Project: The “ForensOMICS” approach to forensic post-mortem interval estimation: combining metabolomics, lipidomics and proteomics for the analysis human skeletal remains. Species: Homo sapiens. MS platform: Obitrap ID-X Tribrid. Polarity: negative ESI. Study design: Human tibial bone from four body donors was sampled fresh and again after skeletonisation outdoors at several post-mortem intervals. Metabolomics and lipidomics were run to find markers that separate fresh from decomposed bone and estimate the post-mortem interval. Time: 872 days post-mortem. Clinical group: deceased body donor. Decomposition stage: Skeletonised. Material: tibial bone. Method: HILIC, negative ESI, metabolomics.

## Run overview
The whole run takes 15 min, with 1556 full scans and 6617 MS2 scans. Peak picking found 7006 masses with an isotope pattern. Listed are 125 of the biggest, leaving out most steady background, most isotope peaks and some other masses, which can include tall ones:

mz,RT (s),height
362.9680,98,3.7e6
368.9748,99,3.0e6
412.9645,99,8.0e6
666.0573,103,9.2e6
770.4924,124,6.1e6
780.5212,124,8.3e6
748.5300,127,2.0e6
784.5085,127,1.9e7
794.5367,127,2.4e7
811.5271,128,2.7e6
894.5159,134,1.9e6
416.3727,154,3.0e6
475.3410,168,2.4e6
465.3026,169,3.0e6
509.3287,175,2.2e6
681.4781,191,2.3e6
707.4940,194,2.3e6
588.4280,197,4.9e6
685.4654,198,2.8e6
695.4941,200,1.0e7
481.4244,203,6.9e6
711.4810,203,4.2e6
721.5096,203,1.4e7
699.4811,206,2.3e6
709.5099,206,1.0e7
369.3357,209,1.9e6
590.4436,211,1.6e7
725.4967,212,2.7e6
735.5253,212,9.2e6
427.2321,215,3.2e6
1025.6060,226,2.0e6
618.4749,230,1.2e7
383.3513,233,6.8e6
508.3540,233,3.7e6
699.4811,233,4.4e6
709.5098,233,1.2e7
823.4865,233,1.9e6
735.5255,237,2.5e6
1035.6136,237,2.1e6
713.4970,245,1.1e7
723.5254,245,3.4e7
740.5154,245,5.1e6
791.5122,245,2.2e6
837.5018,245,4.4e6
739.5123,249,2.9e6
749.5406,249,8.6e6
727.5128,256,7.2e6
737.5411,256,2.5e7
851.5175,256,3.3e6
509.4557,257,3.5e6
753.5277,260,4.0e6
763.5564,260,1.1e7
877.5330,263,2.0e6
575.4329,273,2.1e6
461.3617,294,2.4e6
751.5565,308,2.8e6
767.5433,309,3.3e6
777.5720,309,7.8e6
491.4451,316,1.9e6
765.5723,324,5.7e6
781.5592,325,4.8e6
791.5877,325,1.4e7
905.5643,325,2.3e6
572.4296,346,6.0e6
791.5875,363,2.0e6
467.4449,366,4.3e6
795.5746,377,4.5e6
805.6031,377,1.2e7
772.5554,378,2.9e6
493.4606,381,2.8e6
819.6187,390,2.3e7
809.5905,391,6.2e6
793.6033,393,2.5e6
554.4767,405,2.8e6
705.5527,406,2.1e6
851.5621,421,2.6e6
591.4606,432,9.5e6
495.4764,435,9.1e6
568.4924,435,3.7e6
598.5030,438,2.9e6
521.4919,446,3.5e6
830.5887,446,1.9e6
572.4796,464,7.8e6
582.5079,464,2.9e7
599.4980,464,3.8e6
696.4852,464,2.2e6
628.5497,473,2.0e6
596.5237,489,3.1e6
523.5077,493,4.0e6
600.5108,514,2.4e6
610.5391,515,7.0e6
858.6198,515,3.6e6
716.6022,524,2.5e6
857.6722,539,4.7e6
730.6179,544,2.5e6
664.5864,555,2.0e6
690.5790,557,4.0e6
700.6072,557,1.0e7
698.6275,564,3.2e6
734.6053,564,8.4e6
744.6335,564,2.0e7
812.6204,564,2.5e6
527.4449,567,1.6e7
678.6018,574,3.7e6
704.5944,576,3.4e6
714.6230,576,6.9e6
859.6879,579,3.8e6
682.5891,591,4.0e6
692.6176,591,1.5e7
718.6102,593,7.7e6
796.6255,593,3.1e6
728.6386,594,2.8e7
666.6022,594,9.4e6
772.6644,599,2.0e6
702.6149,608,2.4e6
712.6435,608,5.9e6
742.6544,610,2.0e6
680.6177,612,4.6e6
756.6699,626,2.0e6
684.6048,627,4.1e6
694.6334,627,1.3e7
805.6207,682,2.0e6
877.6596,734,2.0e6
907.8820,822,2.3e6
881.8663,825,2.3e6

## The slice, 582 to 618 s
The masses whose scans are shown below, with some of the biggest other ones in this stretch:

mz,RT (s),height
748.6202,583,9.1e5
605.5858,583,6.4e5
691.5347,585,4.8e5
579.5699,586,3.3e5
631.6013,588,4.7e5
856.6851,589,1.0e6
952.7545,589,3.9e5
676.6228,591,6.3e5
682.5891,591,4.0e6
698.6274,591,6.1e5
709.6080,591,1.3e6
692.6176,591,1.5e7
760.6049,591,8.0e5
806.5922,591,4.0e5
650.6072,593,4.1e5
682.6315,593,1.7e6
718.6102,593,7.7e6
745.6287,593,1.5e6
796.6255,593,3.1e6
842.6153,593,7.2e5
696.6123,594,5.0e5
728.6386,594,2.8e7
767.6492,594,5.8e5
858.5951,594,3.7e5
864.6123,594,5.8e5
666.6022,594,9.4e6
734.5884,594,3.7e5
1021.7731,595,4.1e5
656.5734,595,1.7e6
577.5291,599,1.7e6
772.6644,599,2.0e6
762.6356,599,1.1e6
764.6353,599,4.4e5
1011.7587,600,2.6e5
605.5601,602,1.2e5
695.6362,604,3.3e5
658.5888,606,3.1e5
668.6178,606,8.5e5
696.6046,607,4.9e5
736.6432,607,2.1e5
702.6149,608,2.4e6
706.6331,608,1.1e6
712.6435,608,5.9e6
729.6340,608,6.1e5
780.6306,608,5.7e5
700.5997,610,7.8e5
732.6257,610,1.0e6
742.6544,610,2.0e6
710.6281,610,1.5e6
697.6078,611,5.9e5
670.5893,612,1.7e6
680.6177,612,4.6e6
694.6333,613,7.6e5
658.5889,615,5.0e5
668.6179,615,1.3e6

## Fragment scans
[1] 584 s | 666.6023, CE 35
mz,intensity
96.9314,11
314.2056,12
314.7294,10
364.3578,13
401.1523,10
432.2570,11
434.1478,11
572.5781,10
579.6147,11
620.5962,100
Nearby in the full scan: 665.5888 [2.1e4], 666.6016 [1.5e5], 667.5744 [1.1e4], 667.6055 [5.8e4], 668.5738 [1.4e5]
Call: Composition C41H80NO5-; not identified further. Estimated probability 0.96.
Peak assignments:
- 620.5962 C40H78NO3- (CH2O2 lost)

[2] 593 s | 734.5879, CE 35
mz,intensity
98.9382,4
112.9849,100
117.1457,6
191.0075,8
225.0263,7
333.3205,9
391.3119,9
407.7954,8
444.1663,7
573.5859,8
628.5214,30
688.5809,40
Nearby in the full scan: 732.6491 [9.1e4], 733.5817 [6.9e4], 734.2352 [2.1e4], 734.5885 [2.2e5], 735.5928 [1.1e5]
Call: Appears at about the same time as scan 1, and together they fit one molecule, C40H79NO3, as [M+HCOO]- there and [M+HCOO+HCOONa]- here. That would make the ion C42H81NNaO7-.
Peak assignments:
- 112.9849 C2H2NaO4-
- 688.5809 C41H79NNaO5- (CH2O2 lost)

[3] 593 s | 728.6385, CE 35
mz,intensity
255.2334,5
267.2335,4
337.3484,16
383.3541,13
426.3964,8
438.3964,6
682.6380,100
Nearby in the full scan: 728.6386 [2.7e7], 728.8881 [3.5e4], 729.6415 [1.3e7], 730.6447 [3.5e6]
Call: Composition C43H86NO7-; not identified further. This ion alone may not settle the call.

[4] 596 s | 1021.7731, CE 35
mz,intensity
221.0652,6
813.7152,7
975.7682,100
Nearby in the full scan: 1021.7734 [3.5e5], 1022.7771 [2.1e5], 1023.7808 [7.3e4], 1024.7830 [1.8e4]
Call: Tentative composition C56H109O15-. Estimated probability 0.71.
Peak assignments:
- 221.0652 C8H13O7-
- 813.7152 C49H97O8-
- 975.7682 C55H107O13- (CH2O2 lost)

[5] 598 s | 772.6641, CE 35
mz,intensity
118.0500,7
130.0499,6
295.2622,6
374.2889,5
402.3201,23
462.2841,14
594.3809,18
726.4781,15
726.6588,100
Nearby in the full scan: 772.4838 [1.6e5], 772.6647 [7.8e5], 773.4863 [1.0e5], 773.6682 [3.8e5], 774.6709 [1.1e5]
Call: Tentative composition C45H90NO8-. Estimated probability 0.89. Likely class: Sphingolipids.
Peak assignments:
- 118.0500 C4H8NO3-
- 130.0499 C5H8NO3-
- 295.2622 C19H35O2-
- 374.2889 C20H40NO5-
- 402.3201 C22H44NO5-
- 726.6588 C44H88NO6- (CH2O2 lost)

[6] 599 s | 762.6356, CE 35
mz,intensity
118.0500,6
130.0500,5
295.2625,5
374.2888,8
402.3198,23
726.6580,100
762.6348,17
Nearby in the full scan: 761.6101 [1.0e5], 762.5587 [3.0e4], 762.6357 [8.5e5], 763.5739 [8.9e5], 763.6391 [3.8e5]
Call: A weak lead: Cer 44:0;O5, C44H89NO6, [M+Cl]-. Estimated probability 0.64.
Peak assignments:
- 118.0500 C4H8NO3-
- 130.0500 C5H8NO3-
- 295.2625 C19H35O2-
- 374.2888 C20H40NO5-
- 402.3198 C22H44NO5-
- 726.6580 C44H88NO6- (HCl lost)
- 762.6348 precursor

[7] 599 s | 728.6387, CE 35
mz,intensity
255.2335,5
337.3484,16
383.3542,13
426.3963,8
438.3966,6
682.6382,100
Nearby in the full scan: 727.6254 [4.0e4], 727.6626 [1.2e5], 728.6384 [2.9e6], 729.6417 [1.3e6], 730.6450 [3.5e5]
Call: Composition C43H86NO7-; not identified further. This ion alone may not settle the call.

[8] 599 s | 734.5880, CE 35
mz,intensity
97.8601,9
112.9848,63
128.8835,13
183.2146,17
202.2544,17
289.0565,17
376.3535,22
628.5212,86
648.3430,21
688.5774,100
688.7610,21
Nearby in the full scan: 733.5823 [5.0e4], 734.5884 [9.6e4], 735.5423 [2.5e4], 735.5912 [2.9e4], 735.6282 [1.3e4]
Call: This mass peaks at the same time as that of scan 1, and together they fit one molecule, C40H79NO3, as [M+HCOO]- there and [M+HCOO+HCOONa]- here. So this ion is probably C42H81NNaO7-.

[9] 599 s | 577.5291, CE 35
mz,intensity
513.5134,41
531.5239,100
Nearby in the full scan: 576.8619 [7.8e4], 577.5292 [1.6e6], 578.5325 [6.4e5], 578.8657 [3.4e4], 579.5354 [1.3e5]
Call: Reads as inorganic or metal-containing ion. Estimated probability 0.80.

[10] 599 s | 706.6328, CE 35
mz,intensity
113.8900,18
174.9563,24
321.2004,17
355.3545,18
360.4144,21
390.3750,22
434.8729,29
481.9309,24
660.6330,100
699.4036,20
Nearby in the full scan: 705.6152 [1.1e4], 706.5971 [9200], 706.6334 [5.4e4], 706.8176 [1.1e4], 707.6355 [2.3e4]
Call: Tentative composition C44H84NO5-. Much of the strong signal is not assigned to this ion.

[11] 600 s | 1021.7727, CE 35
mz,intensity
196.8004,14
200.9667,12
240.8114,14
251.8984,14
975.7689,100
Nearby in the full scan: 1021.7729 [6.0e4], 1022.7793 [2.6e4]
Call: Tentative composition C56H109O15-. This scan alone may not settle the call. Estimated probability 0.69.
Peak assignments:
- 975.7689 C55H107O13- (CH2O2 lost)

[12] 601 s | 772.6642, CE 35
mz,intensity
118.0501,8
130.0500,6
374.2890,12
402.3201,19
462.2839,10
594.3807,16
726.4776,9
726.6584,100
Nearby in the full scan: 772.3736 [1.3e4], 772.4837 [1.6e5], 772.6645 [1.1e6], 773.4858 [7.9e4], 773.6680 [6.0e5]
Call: Elutes with scan 6, and together they fit one molecule, C44H89NO6, as [M+Cl]- there and [M+HCOO]- here. So this ion is probably C45H90NO8-.
Peak assignments:
- 118.0501 C4H8NO3-
- 130.0500 C5H8NO3-
- 374.2890 C20H40NO5-
- 402.3201 C22H44NO5-
- 726.6584 C44H88NO6- (CH2O2 lost)

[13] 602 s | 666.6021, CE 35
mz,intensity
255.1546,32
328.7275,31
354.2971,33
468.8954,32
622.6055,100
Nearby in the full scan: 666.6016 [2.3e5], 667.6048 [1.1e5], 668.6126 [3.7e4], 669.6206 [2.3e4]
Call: Tentative composition C41H80NO5-. Much of the strong signal is not assigned to this ion.

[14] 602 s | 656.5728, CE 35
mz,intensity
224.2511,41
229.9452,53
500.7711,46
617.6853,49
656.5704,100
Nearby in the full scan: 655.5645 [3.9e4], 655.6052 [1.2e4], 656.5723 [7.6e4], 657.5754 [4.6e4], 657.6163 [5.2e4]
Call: This mass peaks at the same time as that of scan 1, and together they fit one molecule, C40H79NO3, as [M+HCOO]- there and [M+Cl]- here. Going by this scan only: Reads as inorganic or metal-containing ion. Estimated probability 0.65.

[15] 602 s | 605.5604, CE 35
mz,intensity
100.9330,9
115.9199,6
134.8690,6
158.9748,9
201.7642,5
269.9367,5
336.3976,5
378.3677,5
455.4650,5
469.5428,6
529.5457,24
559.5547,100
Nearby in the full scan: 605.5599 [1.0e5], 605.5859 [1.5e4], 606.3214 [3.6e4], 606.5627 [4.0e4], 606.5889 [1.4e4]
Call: Reads as inorganic or metal-containing ion. Estimated probability 0.65.

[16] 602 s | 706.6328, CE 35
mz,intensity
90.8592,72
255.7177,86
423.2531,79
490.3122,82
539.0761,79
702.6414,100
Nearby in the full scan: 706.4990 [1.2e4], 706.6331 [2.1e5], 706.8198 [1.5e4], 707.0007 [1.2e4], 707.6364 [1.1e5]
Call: Tentative composition C44H84NO5-. This scan alone may not settle the call. Much of the strong signal is not assigned to this ion.

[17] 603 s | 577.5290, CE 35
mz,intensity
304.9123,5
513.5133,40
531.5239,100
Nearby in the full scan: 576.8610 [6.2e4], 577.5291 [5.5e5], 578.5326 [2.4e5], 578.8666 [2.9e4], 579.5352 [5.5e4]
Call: Reads as inorganic or metal-containing ion. Estimated probability 0.80.

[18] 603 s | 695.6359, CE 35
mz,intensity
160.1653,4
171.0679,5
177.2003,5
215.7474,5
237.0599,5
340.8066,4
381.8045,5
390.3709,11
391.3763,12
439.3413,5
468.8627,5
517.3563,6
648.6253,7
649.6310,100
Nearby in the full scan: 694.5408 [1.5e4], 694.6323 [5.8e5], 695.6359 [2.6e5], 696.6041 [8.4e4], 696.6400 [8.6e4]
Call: Composition C43H84NO5-; not identified further. What was isolated is the M+1 isotope of that ion.

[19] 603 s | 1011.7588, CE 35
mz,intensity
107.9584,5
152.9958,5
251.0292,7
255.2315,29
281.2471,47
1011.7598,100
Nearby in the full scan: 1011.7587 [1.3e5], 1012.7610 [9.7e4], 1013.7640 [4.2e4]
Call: Tentative composition C58H108O11P-. Estimated probability 0.62.
Ranked candidates for C58H109O11P [M-H]-:
- CCCCCCCCC=CCCCCCCCC(=O)OCC(COP(=O)(O)OCC(O)COC(=O)CCCCCCCCCCCCCCC)OC(=O)CCCCCCCC=CCCCCCCCC (0.26)
- CCCCCCCCC=CCCCCCCCC(=O)OCC(COP(=O)(O)OCC(CO)OC(=O)CCCCCCCCCCCCCCC)OC(=O)CCCCCCCC=CCCCCCCCC (0.07)
- CCCCCCCCC=CCCCCCCCC(=O)OC(CO)COP(=O)(O)OCC(COC(=O)CCCCCCCCCCCCCCC)OC(=O)CCCCCCCC=CCCCCCCCC (0.06)
- CCCCC=CCCCCCCCC(=O)OC(CO)COP(=O)(O)OCC(COC(=O)CCCCCCCCCCCCCCC)OC(=O)CCCCCCCCCCCC=CCCCCCCCC (0.04)
- CCCCCCCCC=CCCCCCCCCCCCC(=O)OC(COC(=O)CCCCCCCCCCC)COP(=O)(O)OCC(CO)OC(=O)CCCCCCCC=CCCCCCCCC (0.04)
- other (0.53)
Peak assignments:
- 152.9958 C3H6O5P-
- 255.2315 C16H31O2-
- 281.2471 C18H33O2-
- 1011.7598 precursor

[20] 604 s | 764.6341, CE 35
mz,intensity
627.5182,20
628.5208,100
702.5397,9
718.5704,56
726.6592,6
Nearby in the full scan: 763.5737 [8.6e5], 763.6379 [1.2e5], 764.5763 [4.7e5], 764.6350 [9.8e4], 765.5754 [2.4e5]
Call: Tentative composition C44H87NNaO7-. This ion alone may not settle the call. The spectrum may be mixed.

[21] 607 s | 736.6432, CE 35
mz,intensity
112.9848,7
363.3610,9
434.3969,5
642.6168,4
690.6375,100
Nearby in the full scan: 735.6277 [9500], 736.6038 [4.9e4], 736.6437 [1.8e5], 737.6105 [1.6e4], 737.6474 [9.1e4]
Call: Composition C45H86NO6-; not identified further. Estimated probability 0.99.
Peak assignments:
- 363.3610 C25H47O-
- 434.3969 C28H52NO2-
- 642.6168 C43H80NO2- (C2H6O4 lost)
- 690.6375 C44H84NO4- (CH2O2 lost)

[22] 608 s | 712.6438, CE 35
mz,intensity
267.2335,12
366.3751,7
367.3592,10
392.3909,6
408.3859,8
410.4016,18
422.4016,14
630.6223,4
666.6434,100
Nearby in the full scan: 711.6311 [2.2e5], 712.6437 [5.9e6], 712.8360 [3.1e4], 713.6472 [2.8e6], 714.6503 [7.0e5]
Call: Tentative composition C43H86NO6-. This scan alone may not settle the call.

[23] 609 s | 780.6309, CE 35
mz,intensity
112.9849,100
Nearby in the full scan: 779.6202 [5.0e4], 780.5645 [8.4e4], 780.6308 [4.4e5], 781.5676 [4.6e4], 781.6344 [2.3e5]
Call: Appears at about the same time as scan 22, and the two masses fit one molecule, C42H85NO4, as [M+HCOO]- there and [M+HCOO+HCOONa]- here. So this ion is probably C44H87NNaO8-.
Peak assignments:
- 112.9849 C2H2NaO4-

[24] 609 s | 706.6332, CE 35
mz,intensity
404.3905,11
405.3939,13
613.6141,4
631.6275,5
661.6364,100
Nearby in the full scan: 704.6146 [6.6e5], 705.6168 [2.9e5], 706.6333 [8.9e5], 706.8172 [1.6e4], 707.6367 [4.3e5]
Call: Composition C44H84NO5-; not identified further. This scan alone may not settle the call.

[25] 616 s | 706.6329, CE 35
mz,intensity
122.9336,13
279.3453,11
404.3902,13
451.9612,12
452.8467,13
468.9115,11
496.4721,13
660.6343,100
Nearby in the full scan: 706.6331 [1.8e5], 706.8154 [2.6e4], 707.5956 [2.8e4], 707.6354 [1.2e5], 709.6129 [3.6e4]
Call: Tentative composition C44H84NO5-.

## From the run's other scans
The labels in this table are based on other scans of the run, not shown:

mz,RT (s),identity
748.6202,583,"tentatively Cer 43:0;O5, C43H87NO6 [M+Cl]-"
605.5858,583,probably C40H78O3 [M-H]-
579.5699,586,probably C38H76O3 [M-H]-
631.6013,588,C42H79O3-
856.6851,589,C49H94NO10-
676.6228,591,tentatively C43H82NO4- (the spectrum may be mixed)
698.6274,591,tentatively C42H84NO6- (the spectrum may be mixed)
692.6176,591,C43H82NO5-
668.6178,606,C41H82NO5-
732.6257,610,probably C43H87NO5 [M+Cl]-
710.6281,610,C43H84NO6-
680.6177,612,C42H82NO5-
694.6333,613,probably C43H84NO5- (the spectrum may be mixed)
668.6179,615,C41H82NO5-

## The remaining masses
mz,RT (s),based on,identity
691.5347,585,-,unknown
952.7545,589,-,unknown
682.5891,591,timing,probably [M+Cl]- of the molecule that gives 692.6176 (C42H81NO3)
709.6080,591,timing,probably [M+NO3]- of the molecule that gives 692.6176 (C42H81NO3)
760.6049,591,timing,probably [M+HCOO+HCOONa]- of the molecule that gives 692.6176 (C42H81NO3)
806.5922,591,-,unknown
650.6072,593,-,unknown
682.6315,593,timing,probably [M-H]- of the molecule that gives 728.6386 (C42H85NO5)
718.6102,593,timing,probably [M+Cl]- of the molecule that gives 728.6386 (C42H85NO5)
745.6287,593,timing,probably [M+NO3]- of the molecule that gives 728.6386 (C42H85NO5)
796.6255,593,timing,probably [M+HCOO+HCOONa]- of the molecule that gives 728.6386 (C42H85NO5)
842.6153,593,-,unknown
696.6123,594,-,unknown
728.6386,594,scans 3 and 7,"probably C43H86NO7-, which with 682.6315, 718.6102, 745.6287 and 796.6255 fits [M+HCOO]- of C42H85NO5"
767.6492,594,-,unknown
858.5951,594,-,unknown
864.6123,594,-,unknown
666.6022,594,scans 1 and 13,"C41H80NO5-, which with 656.5734 and 734.5884 fits [M+HCOO]- of C40H79NO3"
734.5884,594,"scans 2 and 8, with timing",probably [M+HCOO+HCOONa]- of the molecule that gives 666.6022 (C40H79NO3)
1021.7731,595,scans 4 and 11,tentatively C56H109O15-
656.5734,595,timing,probably [M+Cl]- of the molecule that gives 666.6022 (C40H79NO3)
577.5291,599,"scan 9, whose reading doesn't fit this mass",unknown
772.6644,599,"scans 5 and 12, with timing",probably [M+HCOO]- of the molecule that gives 762.6356 (tentatively Cer 44:0;O5)
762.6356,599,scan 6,"tentatively Cer 44:0;O5, C44H89NO6 [M+Cl]-"
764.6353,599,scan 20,tentatively C44H87NNaO7- (the spectrum may be mixed)
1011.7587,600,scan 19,tentatively C58H108O11P-
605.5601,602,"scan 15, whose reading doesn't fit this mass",unknown
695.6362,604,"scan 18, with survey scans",probably an isotope peak of 694.6326
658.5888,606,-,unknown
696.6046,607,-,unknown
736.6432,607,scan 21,C45H86NO6-
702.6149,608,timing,probably [M+Cl]- of the molecule that gives 712.6435 (tentatively C42H85NO4)
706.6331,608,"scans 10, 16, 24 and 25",tentatively C44H84NO5- (the spectrum may be mixed)
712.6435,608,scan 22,"tentatively C43H86NO6-, which with 702.6149, 729.6340 and 780.6306 fits [M+HCOO]- of C42H85NO4"
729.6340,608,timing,probably [M+NO3]- of the molecule that gives 712.6435 (tentatively C42H85NO4)
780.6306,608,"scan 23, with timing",probably [M+HCOO+HCOONa]- of the molecule that gives 712.6435 (tentatively C42H85NO4)
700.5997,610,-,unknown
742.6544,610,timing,probably [M+HCOO]- of the molecule that gives 732.6257 (C43H87NO5)
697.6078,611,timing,probably [M+NO3]- of the molecule that gives 680.6177 (C41H81NO3)
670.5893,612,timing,probably [M+Cl]- of the molecule that gives 680.6177 (C41H81NO3)
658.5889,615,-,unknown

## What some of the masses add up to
- At 591 s, 4 masses probably come from one molecule, C42H81NO3: 692.6176 [M+HCOO]-, 682.5891 [M+Cl]-, 709.6080 [M+NO3]- and 760.6049 [M+HCOO+HCOONa]-.
- At 594 s, 5 masses probably come from one molecule, C42H85NO5: 728.6386 [M+HCOO]-, 682.6315 [M-H]-, 718.6102 [M+Cl]-, 745.6287 [M+NO3]- and 796.6255 [M+HCOO+HCOONa]-.
- At 594 s, 3 masses probably come from one molecule, C40H79NO3: 666.6022 [M+HCOO]-, 656.5734 [M+Cl]- and 734.5884 [M+HCOO+HCOONa]-.
- At 599 s, 2 masses probably come from one molecule, tentatively Cer 44:0;O5 (C44H89NO6): 762.6356 [M+Cl]- and 772.6644 [M+HCOO]-.
- At 608 s, 4 masses probably come from one molecule, C42H85NO4: 712.6435 [M+HCOO]-, 702.6149 [M+Cl]-, 729.6340 [M+NO3]- and 780.6306 [M+HCOO+HCOONa]-.
- At 610 s, 2 masses probably come from one molecule, C43H87NO5: 732.6257 [M+Cl]- and 742.6544 [M+HCOO]-.
- At 612 s, 3 masses probably come from one molecule, C41H81NO3: 680.6177 [M+HCOO]-, 670.5893 [M+Cl]- and 697.6078 [M+NO3]-.